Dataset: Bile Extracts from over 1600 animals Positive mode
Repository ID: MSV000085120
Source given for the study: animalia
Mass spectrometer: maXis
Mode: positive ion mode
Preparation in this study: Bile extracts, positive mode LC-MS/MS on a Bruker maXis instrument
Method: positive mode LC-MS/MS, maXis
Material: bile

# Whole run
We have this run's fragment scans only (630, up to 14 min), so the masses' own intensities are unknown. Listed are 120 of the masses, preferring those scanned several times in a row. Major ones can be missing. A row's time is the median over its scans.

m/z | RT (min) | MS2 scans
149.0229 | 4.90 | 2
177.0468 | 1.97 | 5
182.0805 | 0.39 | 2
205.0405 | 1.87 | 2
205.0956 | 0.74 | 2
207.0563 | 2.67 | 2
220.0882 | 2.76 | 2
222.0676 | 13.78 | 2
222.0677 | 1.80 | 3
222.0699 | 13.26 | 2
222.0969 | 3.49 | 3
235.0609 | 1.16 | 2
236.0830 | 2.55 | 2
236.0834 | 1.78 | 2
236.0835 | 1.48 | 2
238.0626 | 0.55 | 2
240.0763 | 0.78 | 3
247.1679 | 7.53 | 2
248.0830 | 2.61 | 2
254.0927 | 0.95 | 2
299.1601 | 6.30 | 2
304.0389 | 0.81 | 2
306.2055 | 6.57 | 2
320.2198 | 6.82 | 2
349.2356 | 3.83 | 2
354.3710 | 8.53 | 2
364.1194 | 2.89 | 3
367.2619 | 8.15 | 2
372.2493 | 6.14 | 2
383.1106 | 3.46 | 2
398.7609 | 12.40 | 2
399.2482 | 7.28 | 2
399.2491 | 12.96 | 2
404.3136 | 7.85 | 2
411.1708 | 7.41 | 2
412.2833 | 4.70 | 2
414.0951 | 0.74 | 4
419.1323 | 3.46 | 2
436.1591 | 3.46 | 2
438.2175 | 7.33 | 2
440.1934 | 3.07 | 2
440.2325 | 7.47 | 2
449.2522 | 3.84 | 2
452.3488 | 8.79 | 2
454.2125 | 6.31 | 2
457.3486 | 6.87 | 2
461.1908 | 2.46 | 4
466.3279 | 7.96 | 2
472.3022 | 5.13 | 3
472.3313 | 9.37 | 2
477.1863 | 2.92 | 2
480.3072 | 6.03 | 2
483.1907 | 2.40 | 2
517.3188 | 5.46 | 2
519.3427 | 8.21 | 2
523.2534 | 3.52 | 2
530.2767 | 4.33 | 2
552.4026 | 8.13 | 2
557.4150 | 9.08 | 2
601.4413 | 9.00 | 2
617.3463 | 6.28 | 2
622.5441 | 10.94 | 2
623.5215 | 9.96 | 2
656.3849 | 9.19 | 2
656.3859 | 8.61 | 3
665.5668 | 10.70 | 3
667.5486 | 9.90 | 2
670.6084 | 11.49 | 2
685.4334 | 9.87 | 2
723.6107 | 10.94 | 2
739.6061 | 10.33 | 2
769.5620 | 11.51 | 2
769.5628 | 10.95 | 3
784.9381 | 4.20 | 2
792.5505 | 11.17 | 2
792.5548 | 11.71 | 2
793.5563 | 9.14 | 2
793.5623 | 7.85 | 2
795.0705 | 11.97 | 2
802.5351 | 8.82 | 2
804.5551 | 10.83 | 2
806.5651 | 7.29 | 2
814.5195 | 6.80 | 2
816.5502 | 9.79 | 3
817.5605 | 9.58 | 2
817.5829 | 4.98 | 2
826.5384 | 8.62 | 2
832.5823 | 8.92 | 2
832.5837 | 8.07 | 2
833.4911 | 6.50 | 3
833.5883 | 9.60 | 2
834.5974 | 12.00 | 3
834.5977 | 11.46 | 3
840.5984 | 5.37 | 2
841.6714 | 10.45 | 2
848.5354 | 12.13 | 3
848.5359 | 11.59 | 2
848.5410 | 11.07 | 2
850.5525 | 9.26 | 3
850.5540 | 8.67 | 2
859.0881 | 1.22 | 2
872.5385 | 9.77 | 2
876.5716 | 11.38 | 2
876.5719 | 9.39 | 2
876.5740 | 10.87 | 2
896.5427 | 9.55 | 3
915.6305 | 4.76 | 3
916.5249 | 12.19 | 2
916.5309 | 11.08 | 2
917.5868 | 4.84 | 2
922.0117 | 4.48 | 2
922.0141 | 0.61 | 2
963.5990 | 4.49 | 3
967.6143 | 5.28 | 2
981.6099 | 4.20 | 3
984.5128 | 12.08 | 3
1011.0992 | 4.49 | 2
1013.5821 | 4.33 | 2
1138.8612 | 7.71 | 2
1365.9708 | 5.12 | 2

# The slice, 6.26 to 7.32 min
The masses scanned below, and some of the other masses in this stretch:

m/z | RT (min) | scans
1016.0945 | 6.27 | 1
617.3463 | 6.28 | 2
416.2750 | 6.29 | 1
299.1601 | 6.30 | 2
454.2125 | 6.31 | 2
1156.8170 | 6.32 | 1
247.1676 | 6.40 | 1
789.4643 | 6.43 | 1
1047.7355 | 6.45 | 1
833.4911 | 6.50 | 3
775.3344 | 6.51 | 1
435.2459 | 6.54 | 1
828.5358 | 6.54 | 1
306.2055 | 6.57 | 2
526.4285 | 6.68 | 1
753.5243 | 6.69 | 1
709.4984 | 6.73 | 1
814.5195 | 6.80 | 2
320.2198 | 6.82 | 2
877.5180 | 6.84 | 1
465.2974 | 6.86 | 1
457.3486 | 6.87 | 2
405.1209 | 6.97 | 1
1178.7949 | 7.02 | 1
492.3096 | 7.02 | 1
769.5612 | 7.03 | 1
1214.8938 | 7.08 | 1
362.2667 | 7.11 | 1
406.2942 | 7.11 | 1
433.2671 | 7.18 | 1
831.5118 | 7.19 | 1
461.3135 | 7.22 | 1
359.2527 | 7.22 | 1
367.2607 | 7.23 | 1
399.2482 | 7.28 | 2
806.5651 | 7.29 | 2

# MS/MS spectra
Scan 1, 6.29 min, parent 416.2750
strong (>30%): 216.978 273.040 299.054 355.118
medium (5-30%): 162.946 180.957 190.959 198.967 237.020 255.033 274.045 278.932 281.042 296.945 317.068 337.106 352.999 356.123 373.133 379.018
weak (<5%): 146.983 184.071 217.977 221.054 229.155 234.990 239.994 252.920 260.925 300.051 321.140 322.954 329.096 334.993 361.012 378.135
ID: Ion formula C18H43NO7P+; adduct and structure open. This ion alone may not settle the call. Some main peaks are unassigned, so the spectrum may be mixed.

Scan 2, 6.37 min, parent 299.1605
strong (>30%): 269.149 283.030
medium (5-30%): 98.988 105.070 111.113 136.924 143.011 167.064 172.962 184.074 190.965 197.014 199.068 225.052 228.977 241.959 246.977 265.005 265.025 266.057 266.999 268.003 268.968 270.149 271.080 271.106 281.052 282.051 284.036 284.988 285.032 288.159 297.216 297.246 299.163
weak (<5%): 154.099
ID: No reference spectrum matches. Formula: undetermined. Precursor loses CH2O to 269.149. Low-mass fragments fit 105.070 C8H9+.

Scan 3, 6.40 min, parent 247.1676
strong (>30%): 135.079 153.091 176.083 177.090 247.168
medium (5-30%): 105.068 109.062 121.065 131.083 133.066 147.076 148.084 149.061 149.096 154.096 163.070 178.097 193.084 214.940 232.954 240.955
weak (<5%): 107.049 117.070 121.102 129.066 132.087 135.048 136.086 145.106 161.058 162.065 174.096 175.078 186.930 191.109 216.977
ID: Ion formula C16H23O2+; adduct and structure open. (p = 0.99).
Fragment ions: m/z 105.068 C8H9+; m/z 121.065 C8H9O+; m/z 135.079 C9H11O+; m/z 149.096 C10H13O+; m/z 153.091 C9H13O2+; m/z 177.090 C11H13O2+; m/z 247.168 precursor

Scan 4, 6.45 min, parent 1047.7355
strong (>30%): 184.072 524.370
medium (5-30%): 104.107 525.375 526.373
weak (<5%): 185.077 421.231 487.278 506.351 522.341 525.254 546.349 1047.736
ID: Ion formula C52H109N2O14P2+; adduct and structure open. Some main peaks are unassigned, so the spectrum may be mixed.

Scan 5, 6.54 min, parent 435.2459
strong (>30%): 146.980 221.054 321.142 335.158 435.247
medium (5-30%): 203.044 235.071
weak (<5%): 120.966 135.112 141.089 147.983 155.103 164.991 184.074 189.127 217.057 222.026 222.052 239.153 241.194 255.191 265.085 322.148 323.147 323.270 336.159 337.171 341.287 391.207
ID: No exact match. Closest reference: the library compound, CCCCOCCOP(=O)(OCCOCCCC)OCCOCCC(C)O ([M+Na]+ 437.2275), shifted by -1.9793 (+CH2 -O). Formula C19H41O7P, [M+Na]+. Treat the relationship as a lead only.
Fragment ions: m/z 141.089 C6H14NaO2+; m/z 146.980 C2H5NaO4P+; m/z 155.103 C7H16NaO2+; m/z 164.991 C2H7NaO5P+; m/z 203.044 C6H13NaO4P+; m/z 221.054 C6H15NaO5P+; m/z 255.191 C13H28NaO3+; m/z 321.142 C12H27NaO6P+; m/z 335.158 C13H29NaO6P+; m/z 435.247 precursor

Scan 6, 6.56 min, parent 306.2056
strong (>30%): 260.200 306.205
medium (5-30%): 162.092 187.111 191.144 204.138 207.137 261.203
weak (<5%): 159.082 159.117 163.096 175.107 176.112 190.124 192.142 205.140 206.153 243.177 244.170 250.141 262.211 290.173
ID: C18H28NO3+; most likely C18H27NO3 as [M+H]+. No structure assigned. (p = 0.91).
Fragment ions: m/z 162.092 C10H12NO+; m/z 187.111 C13H15O+; m/z 191.144 C13H19O+; m/z 204.138 C13H18NO+; m/z 207.137 C13H19O2+; m/z 244.170 C16H22NO+; m/z 260.200 C17H26NO+; m/z 306.205 precursor

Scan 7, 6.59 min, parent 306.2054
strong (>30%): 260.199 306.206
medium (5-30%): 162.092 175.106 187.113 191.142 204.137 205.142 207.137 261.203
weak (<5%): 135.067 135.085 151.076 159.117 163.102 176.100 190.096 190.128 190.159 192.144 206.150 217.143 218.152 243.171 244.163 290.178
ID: C18H28NO3+; most likely C18H27NO3 as [M+H]+. No structure assigned. (p = 0.90).
Fragment ions: m/z 162.092 C10H12NO+; m/z 187.113 C13H15O+; m/z 191.142 C13H19O+; m/z 204.137 C13H18NO+; m/z 207.137 C13H19O2+; m/z 260.199 C17H26NO+; m/z 306.206 precursor

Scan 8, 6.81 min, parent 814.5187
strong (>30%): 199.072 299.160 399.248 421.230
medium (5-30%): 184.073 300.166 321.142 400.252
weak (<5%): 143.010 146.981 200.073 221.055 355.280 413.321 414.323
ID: Tentatively Tri(butoxyethyl)phosphate, CCCCOCCOP(=O)(OCCOCCCC)OCCOCCCC or a related isomer (C18H39O7P, [2M+NH4]+). This ion alone may not settle the call. (p = 0.68).
Fragment ions: m/z 184.073 C5H15NO4P+; m/z 199.072 C6H16O5P+; m/z 299.160 C12H28O6P+; m/z 399.248 C18H40O7P+; m/z 413.321 C31H41+

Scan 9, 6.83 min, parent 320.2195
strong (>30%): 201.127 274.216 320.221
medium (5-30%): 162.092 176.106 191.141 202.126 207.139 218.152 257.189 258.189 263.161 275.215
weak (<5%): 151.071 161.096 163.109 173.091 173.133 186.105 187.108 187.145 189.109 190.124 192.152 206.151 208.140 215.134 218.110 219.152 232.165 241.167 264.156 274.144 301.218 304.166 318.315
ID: C19H30NO3+; most likely C19H29NO3 as [M+H]+. No structure assigned. (p = 0.78). Likely class: Carboxylic acids and derivatives.
Chance of each structure for C19H29NO3 [M+H]+: CC(C)(C)c1cc(C2CCNC2C(=O)O)cc(C(C)(C)C)c1O (0.17); other (0.83)
Fragment ions: m/z 162.092 C10H12NO+; m/z 173.133 C13H17+; m/z 176.106 C11H14NO+; m/z 190.124 C12H16NO+; m/z 191.141 C13H19O+; m/z 201.127 C14H17O+; m/z 207.139 C13H19O2+; m/z 218.152 C14H20NO+; m/z 257.189 C18H25O+; m/z 263.161 C16H23O3+; m/z 274.216 C18H28NO+; m/z 320.221 precursor

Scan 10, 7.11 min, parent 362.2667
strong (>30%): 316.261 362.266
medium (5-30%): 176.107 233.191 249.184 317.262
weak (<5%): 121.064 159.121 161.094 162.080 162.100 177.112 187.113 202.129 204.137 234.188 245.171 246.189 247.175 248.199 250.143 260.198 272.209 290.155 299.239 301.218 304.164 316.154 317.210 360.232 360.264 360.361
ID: C22H36NO3+; most likely C22H35NO3 as [M+H]+. No structure assigned. (p = 0.77).
Fragment ions: m/z 176.107 C11H14NO+; m/z 204.137 C13H18NO+; m/z 233.191 C16H25O+; m/z 248.199 C16H26NO+; m/z 249.184 C16H25O2+; m/z 250.143 C14H20NO3+; m/z 316.261 C21H34NO+; m/z 362.266 precursor

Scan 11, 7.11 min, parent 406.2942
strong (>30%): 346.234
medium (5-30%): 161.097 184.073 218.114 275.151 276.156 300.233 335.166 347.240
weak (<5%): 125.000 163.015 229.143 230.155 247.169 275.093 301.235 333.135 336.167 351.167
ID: Best ion formula, uncertain: C24H40NO4+. (p = 0.85).
Fragment ions: m/z 300.233 C20H30NO+; m/z 346.234 C21H32NO3+

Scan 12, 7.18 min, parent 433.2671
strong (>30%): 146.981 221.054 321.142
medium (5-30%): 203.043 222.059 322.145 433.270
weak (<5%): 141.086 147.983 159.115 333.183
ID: C20H43NaO6P+; most likely C20H43O6P as [M+Na]+. No structure assigned. (p = 0.94). Likely class: Organic phosphoric acids and derivatives.
Chance of each structure for C20H43O6P [M+Na]+: CCCCCCCCOP(=O)(OCCOCCCC)OCCOCCCC (in silico) (0.08); CCCCOCCOP(=O)(OCCOCCCC)OCC(CC)CCCC (in silico) (0.08); other (0.84)
Fragment ions: m/z 146.981 C2H5NaO4P+; m/z 203.043 C6H13NaO4P+; m/z 221.054 C6H15NaO5P+; m/z 321.142 C12H27NaO6P+; m/z 433.270 precursor

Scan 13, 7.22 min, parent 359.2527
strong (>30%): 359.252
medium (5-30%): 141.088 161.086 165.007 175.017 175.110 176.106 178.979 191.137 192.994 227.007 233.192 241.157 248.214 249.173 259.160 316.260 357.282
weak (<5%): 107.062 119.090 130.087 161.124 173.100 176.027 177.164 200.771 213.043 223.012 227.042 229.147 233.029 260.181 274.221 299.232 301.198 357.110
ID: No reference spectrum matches. Formula: undetermined. Precursor loses C2H4O2 to 299.232. Low-mass fragments fit 130.087 C6H12NO2+.

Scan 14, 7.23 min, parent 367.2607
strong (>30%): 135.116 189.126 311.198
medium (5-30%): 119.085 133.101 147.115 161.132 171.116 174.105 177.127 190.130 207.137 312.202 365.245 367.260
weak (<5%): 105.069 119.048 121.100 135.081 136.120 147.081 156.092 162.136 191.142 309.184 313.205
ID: Ion formula C25H35O2+; adduct and structure open. (p = 0.92).
Fragment ions: m/z 119.085 C9H11+; m/z 133.101 C10H13+; m/z 135.081 C9H11O+; m/z 135.116 C10H15+; m/z 147.081 C10H11O+; m/z 147.115 C11H15+; m/z 161.132 C12H17+; m/z 171.116 C13H15+; m/z 177.127 C12H17O+; m/z 189.126 C13H17O+; m/z 207.137 C13H19O2+; m/z 311.198 C21H27O2+; m/z 367.260 precursor

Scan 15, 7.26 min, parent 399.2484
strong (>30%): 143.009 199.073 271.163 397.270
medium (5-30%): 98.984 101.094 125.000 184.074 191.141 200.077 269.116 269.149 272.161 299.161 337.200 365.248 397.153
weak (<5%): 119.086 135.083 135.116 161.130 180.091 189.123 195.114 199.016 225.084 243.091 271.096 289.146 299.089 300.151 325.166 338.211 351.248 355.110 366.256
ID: [M+H]+ of C18H39O7P; best candidate, uncertain: Tri(butoxyethyl)phosphate, CCCCOCCOP(=O)(OCCOCCCC)OCCOCCCC. (p = 0.58). Likely class: Organic phosphoric acids and derivatives.
Chance of each structure for C18H39O7P [M+H]+: Tri(butoxyethyl)phosphate, CCCCOCCOP(=O)(OCCOCCCC)OCCOCCCC (0.65); tris[1-(2-methylpropoxy)ethyl] phosphate, CC(C)COC(C)OP(=O)(OC(C)OCC(C)C)OC(C)OCC(C)C (0.19); other (0.16)
Fragment ions: m/z 98.984 H4O4P+; m/z 125.000 C2H6O4P+; m/z 143.009 C2H8O5P+; m/z 191.141 C13H19O+; m/z 199.073 C6H16O5P+; m/z 269.149 C11H26O5P+; m/z 299.161 C12H28O6P+

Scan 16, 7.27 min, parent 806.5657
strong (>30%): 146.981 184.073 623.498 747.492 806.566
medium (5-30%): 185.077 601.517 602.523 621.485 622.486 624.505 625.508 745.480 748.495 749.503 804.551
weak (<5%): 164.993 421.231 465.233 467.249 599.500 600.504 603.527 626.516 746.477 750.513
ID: Best ion formula, uncertain: C44H82NNaO8P+. (p = 0.74).
Fragment ions: m/z 146.981 C2H5NaO4P+; m/z 747.492 C41H73NaO8P+; m/z 749.503 C41H75NaO8P+; m/z 806.566 precursor

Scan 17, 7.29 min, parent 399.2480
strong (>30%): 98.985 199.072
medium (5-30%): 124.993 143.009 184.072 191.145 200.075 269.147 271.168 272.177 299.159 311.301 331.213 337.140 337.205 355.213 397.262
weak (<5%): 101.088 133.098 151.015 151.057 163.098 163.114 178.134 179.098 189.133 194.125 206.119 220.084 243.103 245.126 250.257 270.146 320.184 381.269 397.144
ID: [M+H]+ of C18H39O7P; best candidate, uncertain: Tri(butoxyethyl)phosphate, CCCCOCCOP(=O)(OCCOCCCC)OCCOCCCC. (p = 0.58). Likely class: Organic phosphoric acids and derivatives.
Chance of each structure for C18H39O7P [M+H]+: Tri(butoxyethyl)phosphate, CCCCOCCOP(=O)(OCCOCCCC)OCCOCCCC (0.58); tris[1-(2-methylpropoxy)ethyl] phosphate, CC(C)COC(C)OP(=O)(OC(C)OCC(C)C)OC(C)OCC(C)C (0.14); other (0.28)
Fragment ions: m/z 98.985 H4O4P+; m/z 143.009 C2H8O5P+; m/z 151.015 C4H8O4P+; m/z 199.072 C6H16O5P+; m/z 271.168 C11H28O5P+; m/z 299.159 C12H28O6P+

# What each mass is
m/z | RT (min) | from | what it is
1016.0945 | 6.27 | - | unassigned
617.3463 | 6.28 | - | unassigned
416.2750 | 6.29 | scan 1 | probably C18H43NO7P+ (the spectrum may be mixed)
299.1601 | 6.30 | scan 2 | unassigned
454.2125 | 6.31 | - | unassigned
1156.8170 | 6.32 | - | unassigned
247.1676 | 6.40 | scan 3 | C16H23O2+
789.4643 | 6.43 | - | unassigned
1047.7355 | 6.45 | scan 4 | probably C52H109N2O14P2+ (the spectrum may be mixed)
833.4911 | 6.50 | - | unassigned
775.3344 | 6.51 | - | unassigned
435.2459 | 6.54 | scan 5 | probably C19H41O7P [M+Na]+
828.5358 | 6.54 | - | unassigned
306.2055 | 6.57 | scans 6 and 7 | probably C18H27NO3 [M+H]+
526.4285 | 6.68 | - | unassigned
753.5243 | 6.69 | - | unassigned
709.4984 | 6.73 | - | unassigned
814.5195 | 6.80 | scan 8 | tentatively Tri(butoxyethyl)phosphate or an isomer, C18H39O7P [2M+NH4]+, usually a lab contaminant
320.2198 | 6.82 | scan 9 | probably C19H29NO3 [M+H]+
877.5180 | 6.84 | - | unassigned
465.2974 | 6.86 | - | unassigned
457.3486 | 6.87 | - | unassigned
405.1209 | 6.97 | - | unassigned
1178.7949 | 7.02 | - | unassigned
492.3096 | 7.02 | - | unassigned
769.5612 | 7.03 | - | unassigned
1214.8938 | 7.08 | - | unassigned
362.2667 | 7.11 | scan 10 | probably C22H35NO3 [M+H]+
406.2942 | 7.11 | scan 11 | tentatively C24H40NO4+
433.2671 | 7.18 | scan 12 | probably C20H43O6P [M+Na]+
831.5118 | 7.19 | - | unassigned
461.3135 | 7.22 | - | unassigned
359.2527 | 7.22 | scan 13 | unassigned
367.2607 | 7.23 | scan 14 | C25H35O2+
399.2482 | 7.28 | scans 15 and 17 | tentatively Tri(butoxyethyl)phosphate, C18H39O7P [M+H]+, usually a lab contaminant
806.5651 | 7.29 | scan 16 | tentatively C44H82NNaO8P+